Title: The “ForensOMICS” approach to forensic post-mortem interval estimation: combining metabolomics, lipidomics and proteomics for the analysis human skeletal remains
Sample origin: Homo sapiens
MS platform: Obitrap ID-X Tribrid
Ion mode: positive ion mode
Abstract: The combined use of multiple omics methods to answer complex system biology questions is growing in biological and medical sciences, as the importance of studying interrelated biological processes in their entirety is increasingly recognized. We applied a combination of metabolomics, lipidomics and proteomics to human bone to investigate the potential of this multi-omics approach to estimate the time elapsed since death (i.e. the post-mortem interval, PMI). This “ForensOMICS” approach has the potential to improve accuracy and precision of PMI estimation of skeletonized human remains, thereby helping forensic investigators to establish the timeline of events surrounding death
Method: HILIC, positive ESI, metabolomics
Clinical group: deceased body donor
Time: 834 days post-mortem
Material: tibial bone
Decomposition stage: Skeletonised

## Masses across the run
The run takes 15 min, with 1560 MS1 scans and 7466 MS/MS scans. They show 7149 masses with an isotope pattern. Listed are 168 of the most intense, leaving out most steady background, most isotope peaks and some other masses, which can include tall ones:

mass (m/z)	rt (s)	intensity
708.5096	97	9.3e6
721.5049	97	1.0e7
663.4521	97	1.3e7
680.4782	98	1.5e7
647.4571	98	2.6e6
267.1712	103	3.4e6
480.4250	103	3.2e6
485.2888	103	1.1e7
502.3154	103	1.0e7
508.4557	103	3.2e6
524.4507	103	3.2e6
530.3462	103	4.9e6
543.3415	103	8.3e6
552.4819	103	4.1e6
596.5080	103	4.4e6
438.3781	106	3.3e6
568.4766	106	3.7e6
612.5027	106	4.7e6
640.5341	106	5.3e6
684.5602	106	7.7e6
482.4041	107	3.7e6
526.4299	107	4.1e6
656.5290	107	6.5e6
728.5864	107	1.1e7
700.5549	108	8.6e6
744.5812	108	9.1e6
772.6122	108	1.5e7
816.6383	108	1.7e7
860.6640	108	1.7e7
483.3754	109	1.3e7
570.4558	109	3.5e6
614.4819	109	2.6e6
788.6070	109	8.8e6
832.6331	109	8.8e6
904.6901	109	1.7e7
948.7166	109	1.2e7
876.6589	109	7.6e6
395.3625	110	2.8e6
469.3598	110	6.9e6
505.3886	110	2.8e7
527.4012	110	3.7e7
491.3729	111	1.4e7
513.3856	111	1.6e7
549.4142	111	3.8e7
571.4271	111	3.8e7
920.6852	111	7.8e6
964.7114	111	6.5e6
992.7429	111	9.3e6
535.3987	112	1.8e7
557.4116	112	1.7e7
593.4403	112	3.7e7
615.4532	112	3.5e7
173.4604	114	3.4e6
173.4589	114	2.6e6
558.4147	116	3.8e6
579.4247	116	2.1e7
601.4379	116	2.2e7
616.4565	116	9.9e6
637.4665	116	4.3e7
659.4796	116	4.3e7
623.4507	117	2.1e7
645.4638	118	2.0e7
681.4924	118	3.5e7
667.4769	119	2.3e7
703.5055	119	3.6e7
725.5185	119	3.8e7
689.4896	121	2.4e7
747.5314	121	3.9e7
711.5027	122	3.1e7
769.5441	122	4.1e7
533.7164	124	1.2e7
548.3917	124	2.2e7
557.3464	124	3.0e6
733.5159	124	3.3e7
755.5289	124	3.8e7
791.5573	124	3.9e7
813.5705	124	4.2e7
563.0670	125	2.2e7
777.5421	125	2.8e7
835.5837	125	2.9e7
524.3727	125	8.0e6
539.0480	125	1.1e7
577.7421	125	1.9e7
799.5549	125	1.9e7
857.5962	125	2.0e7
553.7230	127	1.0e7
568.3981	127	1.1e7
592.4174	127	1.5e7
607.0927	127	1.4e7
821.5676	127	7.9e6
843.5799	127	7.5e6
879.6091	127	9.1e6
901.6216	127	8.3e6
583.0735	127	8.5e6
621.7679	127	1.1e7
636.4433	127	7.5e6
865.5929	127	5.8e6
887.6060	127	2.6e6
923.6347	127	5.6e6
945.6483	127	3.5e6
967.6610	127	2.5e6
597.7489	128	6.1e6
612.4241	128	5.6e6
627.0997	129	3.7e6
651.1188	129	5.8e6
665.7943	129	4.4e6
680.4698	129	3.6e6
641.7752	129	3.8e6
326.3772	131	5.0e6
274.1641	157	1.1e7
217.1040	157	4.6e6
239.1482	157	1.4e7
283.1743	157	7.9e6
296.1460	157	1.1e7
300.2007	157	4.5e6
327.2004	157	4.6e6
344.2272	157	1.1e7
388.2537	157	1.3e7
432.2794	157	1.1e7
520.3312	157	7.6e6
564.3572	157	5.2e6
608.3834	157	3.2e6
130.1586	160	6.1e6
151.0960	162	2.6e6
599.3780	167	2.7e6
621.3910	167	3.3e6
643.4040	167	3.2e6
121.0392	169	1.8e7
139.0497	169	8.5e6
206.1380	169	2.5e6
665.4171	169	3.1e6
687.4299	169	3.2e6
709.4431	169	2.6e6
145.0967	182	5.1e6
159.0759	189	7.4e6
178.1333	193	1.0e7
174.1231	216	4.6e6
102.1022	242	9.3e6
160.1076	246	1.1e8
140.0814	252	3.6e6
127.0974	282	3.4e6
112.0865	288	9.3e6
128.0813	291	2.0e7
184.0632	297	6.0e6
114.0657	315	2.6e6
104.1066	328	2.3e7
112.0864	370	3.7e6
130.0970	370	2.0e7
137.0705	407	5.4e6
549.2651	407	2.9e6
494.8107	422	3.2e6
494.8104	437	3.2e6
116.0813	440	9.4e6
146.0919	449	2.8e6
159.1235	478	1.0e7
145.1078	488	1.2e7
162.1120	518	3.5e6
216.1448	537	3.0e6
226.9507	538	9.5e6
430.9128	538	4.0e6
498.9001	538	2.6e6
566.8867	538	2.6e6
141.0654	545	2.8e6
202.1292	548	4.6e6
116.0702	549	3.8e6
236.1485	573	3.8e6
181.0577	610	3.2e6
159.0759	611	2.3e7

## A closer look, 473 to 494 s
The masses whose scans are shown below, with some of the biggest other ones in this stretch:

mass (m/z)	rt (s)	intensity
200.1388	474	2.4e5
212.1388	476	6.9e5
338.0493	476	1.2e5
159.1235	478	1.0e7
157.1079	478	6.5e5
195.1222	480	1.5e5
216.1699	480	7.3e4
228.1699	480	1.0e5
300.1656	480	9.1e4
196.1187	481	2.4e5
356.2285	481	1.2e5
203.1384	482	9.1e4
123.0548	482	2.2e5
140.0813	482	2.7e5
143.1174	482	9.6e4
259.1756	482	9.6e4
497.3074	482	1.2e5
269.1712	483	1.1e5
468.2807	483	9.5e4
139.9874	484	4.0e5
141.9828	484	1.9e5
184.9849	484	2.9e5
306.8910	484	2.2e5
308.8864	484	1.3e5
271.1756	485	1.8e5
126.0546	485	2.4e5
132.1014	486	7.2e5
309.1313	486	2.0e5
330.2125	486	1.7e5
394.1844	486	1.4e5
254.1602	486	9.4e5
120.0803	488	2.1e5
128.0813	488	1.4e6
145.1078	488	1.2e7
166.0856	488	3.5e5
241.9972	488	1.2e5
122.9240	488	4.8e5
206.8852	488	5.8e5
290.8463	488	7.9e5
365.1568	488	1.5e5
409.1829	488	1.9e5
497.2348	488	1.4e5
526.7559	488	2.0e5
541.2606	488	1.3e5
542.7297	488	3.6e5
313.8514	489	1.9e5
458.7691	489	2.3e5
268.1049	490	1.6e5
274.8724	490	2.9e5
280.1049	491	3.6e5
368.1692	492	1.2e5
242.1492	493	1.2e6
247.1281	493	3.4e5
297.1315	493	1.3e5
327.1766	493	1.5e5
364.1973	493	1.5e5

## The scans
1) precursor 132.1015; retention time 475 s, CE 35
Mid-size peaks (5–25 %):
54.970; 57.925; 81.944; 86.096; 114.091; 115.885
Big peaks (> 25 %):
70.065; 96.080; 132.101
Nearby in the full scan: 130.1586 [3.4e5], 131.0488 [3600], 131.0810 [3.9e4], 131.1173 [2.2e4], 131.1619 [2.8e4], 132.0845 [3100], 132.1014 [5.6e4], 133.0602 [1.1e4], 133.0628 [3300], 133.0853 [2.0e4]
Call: The ion is C6H14NO2+.
Peak formulas, by exact mass: m/z 70.065 C4H8N+; m/z 86.096 C5H12N+; m/z 96.080 C6H10N+; m/z 114.091 C6H12NO+; m/z 132.101 precursor

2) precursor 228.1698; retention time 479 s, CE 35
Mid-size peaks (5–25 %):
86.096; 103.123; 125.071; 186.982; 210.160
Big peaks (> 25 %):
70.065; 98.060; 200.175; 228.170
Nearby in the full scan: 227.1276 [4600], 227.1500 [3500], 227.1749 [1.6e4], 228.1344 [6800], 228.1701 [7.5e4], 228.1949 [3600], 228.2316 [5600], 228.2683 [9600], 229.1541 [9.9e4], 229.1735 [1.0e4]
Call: The ion is C11H22N3O2+. Class: Carboxylic acids and derivatives.
Peak formulas, by exact mass: m/z 70.065 C4H8N+; m/z 86.096 C5H12N+; m/z 98.060 C5H8NO+; m/z 103.123 C5H15N2+; m/z 125.071 C6H9N2O+; m/z 200.175 C10H22N3O+; m/z 210.160 C11H20N3O+; m/z 228.170 precursor

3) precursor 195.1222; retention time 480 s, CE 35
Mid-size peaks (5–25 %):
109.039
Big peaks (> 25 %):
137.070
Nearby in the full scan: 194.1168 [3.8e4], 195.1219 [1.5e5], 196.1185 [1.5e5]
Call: Best ion formula, uncertain: C8H19O5+. Possibly formed in the source. Some main peaks are unassigned, so the spectrum may be mixed.

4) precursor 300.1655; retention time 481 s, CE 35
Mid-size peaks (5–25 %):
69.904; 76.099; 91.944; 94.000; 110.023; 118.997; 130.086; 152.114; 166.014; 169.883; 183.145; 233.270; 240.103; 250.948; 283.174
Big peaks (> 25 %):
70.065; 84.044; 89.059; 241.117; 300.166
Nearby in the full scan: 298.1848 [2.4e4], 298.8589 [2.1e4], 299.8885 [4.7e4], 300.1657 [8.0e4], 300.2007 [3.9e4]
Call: Best ion formula, uncertain: C12H22N5O4+. This spectrum alone may not be enough to confirm it. The spectrum may be mixed.
Peak formulas, by exact mass: m/z 70.065 C4H8N+; m/z 84.044 C4H6NO+; m/z 89.059 C4H9O2+; m/z 110.023 C5H4NO2+; m/z 130.086 C6H12NO2+; m/z 241.117 C11H17N2O4+; m/z 300.166 precursor
Possible structures for C12H21N5O4 [M+H]+ (probability): NC(=O)CCC(N)C(=O)NCC(=O)N1CCCC1C(N)=O (in silico), p=0.10; other, p=0.90

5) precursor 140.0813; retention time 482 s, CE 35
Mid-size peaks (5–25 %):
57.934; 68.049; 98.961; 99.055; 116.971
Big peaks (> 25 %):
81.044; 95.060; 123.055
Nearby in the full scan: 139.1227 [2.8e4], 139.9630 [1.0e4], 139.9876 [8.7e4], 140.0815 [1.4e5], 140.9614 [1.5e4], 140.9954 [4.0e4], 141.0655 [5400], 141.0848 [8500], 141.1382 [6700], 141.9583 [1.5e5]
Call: The ion is C6H10N3O+.
Peak formulas, by exact mass: m/z 68.049 C4H6N+; m/z 81.044 C4H5N2+; m/z 95.060 C5H7N2+; m/z 99.055 C4H7N2O+; m/z 123.055 C6H7N2O+

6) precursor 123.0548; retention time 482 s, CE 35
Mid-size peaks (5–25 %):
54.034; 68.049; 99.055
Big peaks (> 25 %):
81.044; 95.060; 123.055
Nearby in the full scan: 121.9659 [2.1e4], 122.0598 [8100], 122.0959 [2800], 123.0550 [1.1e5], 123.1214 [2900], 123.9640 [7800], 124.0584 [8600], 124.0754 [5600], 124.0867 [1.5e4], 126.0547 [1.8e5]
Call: The ion is C6H7N2O+. Class: Azoles.
Peak formulas, by exact mass: m/z 54.034 C3H4N+; m/z 68.049 C4H6N+; m/z 81.044 C4H5N2+; m/z 95.060 C5H7N2+; m/z 123.055 precursor

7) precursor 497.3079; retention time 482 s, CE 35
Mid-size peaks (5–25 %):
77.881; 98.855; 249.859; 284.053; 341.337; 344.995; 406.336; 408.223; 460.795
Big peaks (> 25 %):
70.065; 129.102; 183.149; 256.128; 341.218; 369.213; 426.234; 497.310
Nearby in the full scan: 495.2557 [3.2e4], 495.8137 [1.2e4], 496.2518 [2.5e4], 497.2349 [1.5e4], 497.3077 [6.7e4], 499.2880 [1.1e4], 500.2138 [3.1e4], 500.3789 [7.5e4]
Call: Unknown.

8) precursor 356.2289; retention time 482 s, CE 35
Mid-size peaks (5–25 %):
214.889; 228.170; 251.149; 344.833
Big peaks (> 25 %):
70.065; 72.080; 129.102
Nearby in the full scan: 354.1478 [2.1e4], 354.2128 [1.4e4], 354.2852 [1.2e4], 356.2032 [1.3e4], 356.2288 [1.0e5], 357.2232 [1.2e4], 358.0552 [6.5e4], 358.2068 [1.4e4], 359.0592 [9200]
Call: Not annotated.

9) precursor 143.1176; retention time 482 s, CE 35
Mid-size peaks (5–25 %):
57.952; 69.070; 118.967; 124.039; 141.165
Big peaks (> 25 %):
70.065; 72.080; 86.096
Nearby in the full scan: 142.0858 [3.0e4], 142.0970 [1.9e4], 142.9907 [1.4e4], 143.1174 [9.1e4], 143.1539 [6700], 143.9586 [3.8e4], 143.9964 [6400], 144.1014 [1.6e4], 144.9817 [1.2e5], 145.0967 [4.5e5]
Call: Ion C7H15N2O+, likely [M+H]+ of C7H14N2O; structure open.
Peak formulas, by exact mass: m/z 69.070 C5H9+; m/z 70.065 C4H8N+; m/z 72.080 C4H10N+; m/z 86.096 C5H12N+

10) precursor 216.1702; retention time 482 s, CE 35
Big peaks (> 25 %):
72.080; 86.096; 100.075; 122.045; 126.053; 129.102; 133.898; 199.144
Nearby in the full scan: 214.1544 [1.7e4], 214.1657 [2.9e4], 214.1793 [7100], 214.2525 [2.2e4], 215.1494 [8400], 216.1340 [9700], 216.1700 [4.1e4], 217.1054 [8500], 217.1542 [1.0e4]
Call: The ion is C10H22N3O2+. Class: Carboxylic acids and derivatives.
Peak formulas, by exact mass: m/z 72.080 C4H10N+; m/z 86.096 C5H12N+; m/z 100.075 C5H10NO+; m/z 129.102 C6H13N2O+; m/z 199.144 C10H19N2O2+

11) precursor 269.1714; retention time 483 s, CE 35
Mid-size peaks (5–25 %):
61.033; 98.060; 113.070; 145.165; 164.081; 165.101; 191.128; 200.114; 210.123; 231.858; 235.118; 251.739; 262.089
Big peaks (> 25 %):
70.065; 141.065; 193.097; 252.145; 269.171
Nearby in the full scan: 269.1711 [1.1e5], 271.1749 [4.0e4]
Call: Losses from the precursor: NH3 to 252.145.

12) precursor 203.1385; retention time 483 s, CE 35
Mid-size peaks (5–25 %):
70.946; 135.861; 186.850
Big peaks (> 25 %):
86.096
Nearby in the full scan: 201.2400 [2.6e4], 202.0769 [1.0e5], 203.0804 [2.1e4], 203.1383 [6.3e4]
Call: The ion is C9H19N2O3+. Class: Carboxylic acids and derivatives.
Peak formulas, by exact mass: m/z 86.096 C5H12N+

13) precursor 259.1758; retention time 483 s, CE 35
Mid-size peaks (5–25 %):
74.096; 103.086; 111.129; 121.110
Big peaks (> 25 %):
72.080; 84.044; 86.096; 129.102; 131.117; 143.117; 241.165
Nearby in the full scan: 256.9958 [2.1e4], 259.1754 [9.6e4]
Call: Ion C11H23N4O3+, likely [M+H]+ of C11H22N4O3; structure open.
Peak formulas, by exact mass: m/z 72.080 C4H10N+; m/z 74.096 C4H12N+; m/z 84.044 C4H6NO+; m/z 86.096 C5H12N+; m/z 103.086 C4H11N2O+; m/z 129.102 C6H13N2O+; m/z 131.117 C6H15N2O+; m/z 143.117 C7H15N2O+; m/z 241.165 C11H21N4O2+

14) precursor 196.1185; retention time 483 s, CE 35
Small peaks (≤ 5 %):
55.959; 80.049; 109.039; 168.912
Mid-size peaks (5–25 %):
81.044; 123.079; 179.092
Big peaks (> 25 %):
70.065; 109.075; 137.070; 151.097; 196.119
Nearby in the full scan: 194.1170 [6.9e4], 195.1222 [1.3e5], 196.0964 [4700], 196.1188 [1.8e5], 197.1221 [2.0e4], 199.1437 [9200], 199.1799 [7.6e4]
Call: Ion C8H14N5O+, likely [M+H]+ of C8H13N5O; structure open.
Peak formulas, by exact mass: m/z 70.065 C4H8N+; m/z 80.049 C5H6N+; m/z 81.044 C4H5N2+; m/z 109.039 C5H5N2O+; m/z 109.075 C6H9N2+; m/z 123.079 C6H9N3+•; m/z 137.070 C7H9N2O+; m/z 151.097 C7H11N4+; m/z 179.092 C8H11N4O+; m/z 196.119 precursor

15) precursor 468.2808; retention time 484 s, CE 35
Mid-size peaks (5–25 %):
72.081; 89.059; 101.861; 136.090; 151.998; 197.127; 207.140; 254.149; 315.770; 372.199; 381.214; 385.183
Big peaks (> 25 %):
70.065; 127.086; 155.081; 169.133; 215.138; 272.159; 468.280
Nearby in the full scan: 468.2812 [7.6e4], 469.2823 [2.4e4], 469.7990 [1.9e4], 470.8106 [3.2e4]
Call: Ion C22H38N5O6+, likely [M+H]+ of C22H37N5O6; structure open.
Peak formulas, by exact mass: m/z 70.065 C4H8N+; m/z 72.081 C4H10N+; m/z 127.086 C6H11N2O+; m/z 155.081 C7H11N2O2+; m/z 169.133 C9H17N2O+; m/z 197.127 C10H17N2O2+; m/z 215.138 C10H19N2O3+; m/z 254.149 C12H20N3O3+; m/z 272.159 C12H22N3O4+; m/z 372.199 C16H28N4O6+•; m/z 381.214 C21H27N5O2+•; m/z 468.280 precursor
Possible structures for C22H37N5O6 [M+H]+ (probability): CC(C)C(NC(=O)C1CCCN1C(=O)CNC(=O)C(NC(=O)C1CCCN1)C(C)C)C(=O)O (in silico), p=0.22; other, p=0.78

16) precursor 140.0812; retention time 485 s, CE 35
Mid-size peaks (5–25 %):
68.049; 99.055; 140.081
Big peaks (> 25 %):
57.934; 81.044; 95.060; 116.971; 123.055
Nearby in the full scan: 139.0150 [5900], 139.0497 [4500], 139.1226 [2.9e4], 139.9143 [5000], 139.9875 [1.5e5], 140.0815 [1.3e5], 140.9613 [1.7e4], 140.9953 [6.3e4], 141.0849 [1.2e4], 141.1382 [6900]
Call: Ion C6H10N3O+, likely [M+H]+ of C6H9N3O; structure open.
Peak formulas, by exact mass: m/z 68.049 C4H6N+; m/z 81.044 C4H5N2+; m/z 95.060 C5H7N2+; m/z 99.055 C4H7N2O+; m/z 123.055 C6H7N2O+; m/z 140.081 precursor
Possible structures for C6H9N3O [M+H]+ (probability): 3-(1H-imidazol-5-yl)propanamide, NC(=O)CCc1cnc[nH]1, p=0.10; other, p=0.90

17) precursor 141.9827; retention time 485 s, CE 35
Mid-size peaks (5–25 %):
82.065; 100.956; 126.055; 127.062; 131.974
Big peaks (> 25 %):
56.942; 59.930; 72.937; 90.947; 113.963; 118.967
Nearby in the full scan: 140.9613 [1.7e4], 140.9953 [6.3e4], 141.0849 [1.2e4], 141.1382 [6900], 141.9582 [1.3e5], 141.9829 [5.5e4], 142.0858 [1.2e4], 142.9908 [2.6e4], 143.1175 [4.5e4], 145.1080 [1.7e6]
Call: Likely inorganic or metal-containing ion. The spectrum may be mixed.

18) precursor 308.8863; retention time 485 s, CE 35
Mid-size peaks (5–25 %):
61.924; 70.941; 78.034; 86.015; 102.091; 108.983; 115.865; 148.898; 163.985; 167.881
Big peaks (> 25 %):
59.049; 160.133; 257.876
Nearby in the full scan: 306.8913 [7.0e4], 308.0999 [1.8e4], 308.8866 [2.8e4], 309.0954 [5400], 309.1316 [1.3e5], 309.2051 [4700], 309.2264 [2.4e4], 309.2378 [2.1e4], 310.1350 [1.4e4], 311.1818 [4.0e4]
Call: Unassigned. The spectrum may be mixed.

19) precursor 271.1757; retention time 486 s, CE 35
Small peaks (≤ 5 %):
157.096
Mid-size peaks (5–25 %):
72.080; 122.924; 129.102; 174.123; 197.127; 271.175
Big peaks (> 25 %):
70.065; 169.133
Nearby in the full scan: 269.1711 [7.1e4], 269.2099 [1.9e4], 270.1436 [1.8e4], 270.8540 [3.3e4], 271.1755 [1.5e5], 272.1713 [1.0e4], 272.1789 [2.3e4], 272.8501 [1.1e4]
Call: Ion C12H23N4O3+, likely [M+H]+ of C12H22N4O3; structure open. Class: Carboxylic acids and derivatives.
Peak formulas, by exact mass: m/z 70.065 C4H8N+; m/z 72.080 C4H10N+; m/z 129.102 C6H13N2O+; m/z 157.096 C7H13N2O2+; m/z 169.133 C9H17N2O+; m/z 174.123 C7H16N3O2+; m/z 197.127 C10H17N2O2+; m/z 271.175 precursor
Possible structures for C12H22N4O3 [M+H]+ (probability): CC(C)C(NC(=O)C1CCCN1)C(=O)NCC(N)=O (in silico), p=0.23; CCCC(NC(=O)C1CCCN1)C(=O)NCC(N)=O, p=0.05; other, p=0.72

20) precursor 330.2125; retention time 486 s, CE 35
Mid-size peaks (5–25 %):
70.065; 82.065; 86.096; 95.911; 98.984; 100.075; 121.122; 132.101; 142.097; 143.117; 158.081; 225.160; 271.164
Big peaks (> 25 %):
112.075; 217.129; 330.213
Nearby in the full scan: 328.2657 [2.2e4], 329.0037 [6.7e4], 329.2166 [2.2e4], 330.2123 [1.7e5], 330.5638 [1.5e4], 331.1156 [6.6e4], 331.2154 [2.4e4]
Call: Ion C14H28N5O4+, likely [M+H]+ of C14H27N5O4; structure open. Class: Carboxylic acids and derivatives.
Peak formulas, by exact mass: m/z 70.065 C4H8N+; m/z 82.065 C5H8N+; m/z 86.096 C5H12N+; m/z 100.075 C5H10NO+; m/z 112.075 C6H10NO+; m/z 132.101 C6H14NO2+; m/z 142.097 C6H12N3O+; m/z 143.117 C7H15N2O+; m/z 158.081 C7H12NO3+; m/z 217.129 C8H17N4O3+; m/z 271.164 C13H23N2O4+; m/z 330.213 precursor

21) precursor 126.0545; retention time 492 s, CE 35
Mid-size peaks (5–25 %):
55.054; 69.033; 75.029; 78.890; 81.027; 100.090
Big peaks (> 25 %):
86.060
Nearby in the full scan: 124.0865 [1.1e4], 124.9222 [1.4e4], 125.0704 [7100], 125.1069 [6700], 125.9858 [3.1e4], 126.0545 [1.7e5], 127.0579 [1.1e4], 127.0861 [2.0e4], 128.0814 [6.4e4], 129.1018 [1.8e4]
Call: The ion is C6H8NO2+.
Peak formulas, by exact mass: m/z 55.054 C4H7+; m/z 69.033 C4H5O+
Possible structures for C6H7NO2 [M+H]+ (probability): 1-(2-oxoethenyl)pyrrolidin-2-one, O=C=CN1CCCC1=O, p=0.13; other, p=0.87

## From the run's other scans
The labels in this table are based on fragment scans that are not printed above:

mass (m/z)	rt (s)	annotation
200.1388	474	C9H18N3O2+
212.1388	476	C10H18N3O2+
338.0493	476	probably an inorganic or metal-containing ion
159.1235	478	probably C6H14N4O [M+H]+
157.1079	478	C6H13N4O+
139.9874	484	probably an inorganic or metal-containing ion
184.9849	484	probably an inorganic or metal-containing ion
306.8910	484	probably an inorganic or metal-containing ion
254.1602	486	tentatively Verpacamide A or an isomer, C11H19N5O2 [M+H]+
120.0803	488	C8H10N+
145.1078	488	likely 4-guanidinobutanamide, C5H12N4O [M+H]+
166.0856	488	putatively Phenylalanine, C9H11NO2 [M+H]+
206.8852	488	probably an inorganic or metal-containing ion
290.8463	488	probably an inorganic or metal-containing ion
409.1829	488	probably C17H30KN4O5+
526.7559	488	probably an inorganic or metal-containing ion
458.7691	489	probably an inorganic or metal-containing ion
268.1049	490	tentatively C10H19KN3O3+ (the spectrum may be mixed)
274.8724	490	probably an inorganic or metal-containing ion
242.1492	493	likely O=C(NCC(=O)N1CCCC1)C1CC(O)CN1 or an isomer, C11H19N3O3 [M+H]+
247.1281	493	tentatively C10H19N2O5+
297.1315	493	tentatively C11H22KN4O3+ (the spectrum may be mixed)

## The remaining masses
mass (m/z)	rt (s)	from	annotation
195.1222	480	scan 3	tentatively C8H19O5+ (the spectrum may be mixed)
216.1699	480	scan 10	C10H22N3O2+
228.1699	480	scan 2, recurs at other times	C11H22N3O2+ (perhaps background, or a peak's tail)
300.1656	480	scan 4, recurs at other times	tentatively C12H22N5O4+ (the spectrum may be mixed) (perhaps background, or a peak's tail)
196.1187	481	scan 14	probably C8H13N5O [M+H]+
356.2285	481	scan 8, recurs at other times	not assigned (perhaps background, or a peak's tail)
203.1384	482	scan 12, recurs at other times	C9H19N2O3+ (perhaps background, or a peak's tail)
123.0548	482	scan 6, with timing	probably [M+H-NH3]+ of the molecule that gives 140.0813 (C6H9N3O)
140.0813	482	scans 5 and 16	probably C6H9N3O [M+H]+
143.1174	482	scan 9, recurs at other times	probably C7H14N2O [M+H]+ (perhaps background, or a peak's tail)
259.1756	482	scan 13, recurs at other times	probably C11H22N4O3 [M+H]+ (perhaps background, or a peak's tail)
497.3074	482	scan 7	not assigned
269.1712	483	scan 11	not assigned
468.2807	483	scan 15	probably C22H37N5O6 [M+H]+
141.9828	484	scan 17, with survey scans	probably an isotope peak of 139.9874
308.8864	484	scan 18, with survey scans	probably an isotope peak of 306.8910
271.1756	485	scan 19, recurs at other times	probably C12H22N4O3 [M+H]+ (perhaps background, or a peak's tail)
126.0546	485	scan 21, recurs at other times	C6H8NO2+ (perhaps background, or a peak's tail)
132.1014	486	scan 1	C6H14NO2+
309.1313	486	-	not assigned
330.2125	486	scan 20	probably C14H27N5O4 [M+H]+
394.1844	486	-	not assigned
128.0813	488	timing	probably [M+H-NH3]+ of the molecule that gives 145.1078 (likely 4-guanidinobutanamide)
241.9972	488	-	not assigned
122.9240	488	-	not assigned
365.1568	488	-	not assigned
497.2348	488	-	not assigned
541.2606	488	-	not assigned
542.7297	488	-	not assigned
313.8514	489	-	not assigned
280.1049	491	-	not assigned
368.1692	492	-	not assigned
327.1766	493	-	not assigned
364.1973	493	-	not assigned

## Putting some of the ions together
- At 482 s, 2 masses probably come from one molecule, C6H9N3O: 140.0813 [M+H]+ and 123.0548 [M+H-NH3]+.
- At 488 s, 2 masses probably come from one molecule, likely 4-guanidinobutanamide (C5H12N4O): 145.1078 [M+H]+ and 128.0813 [M+H-NH3]+.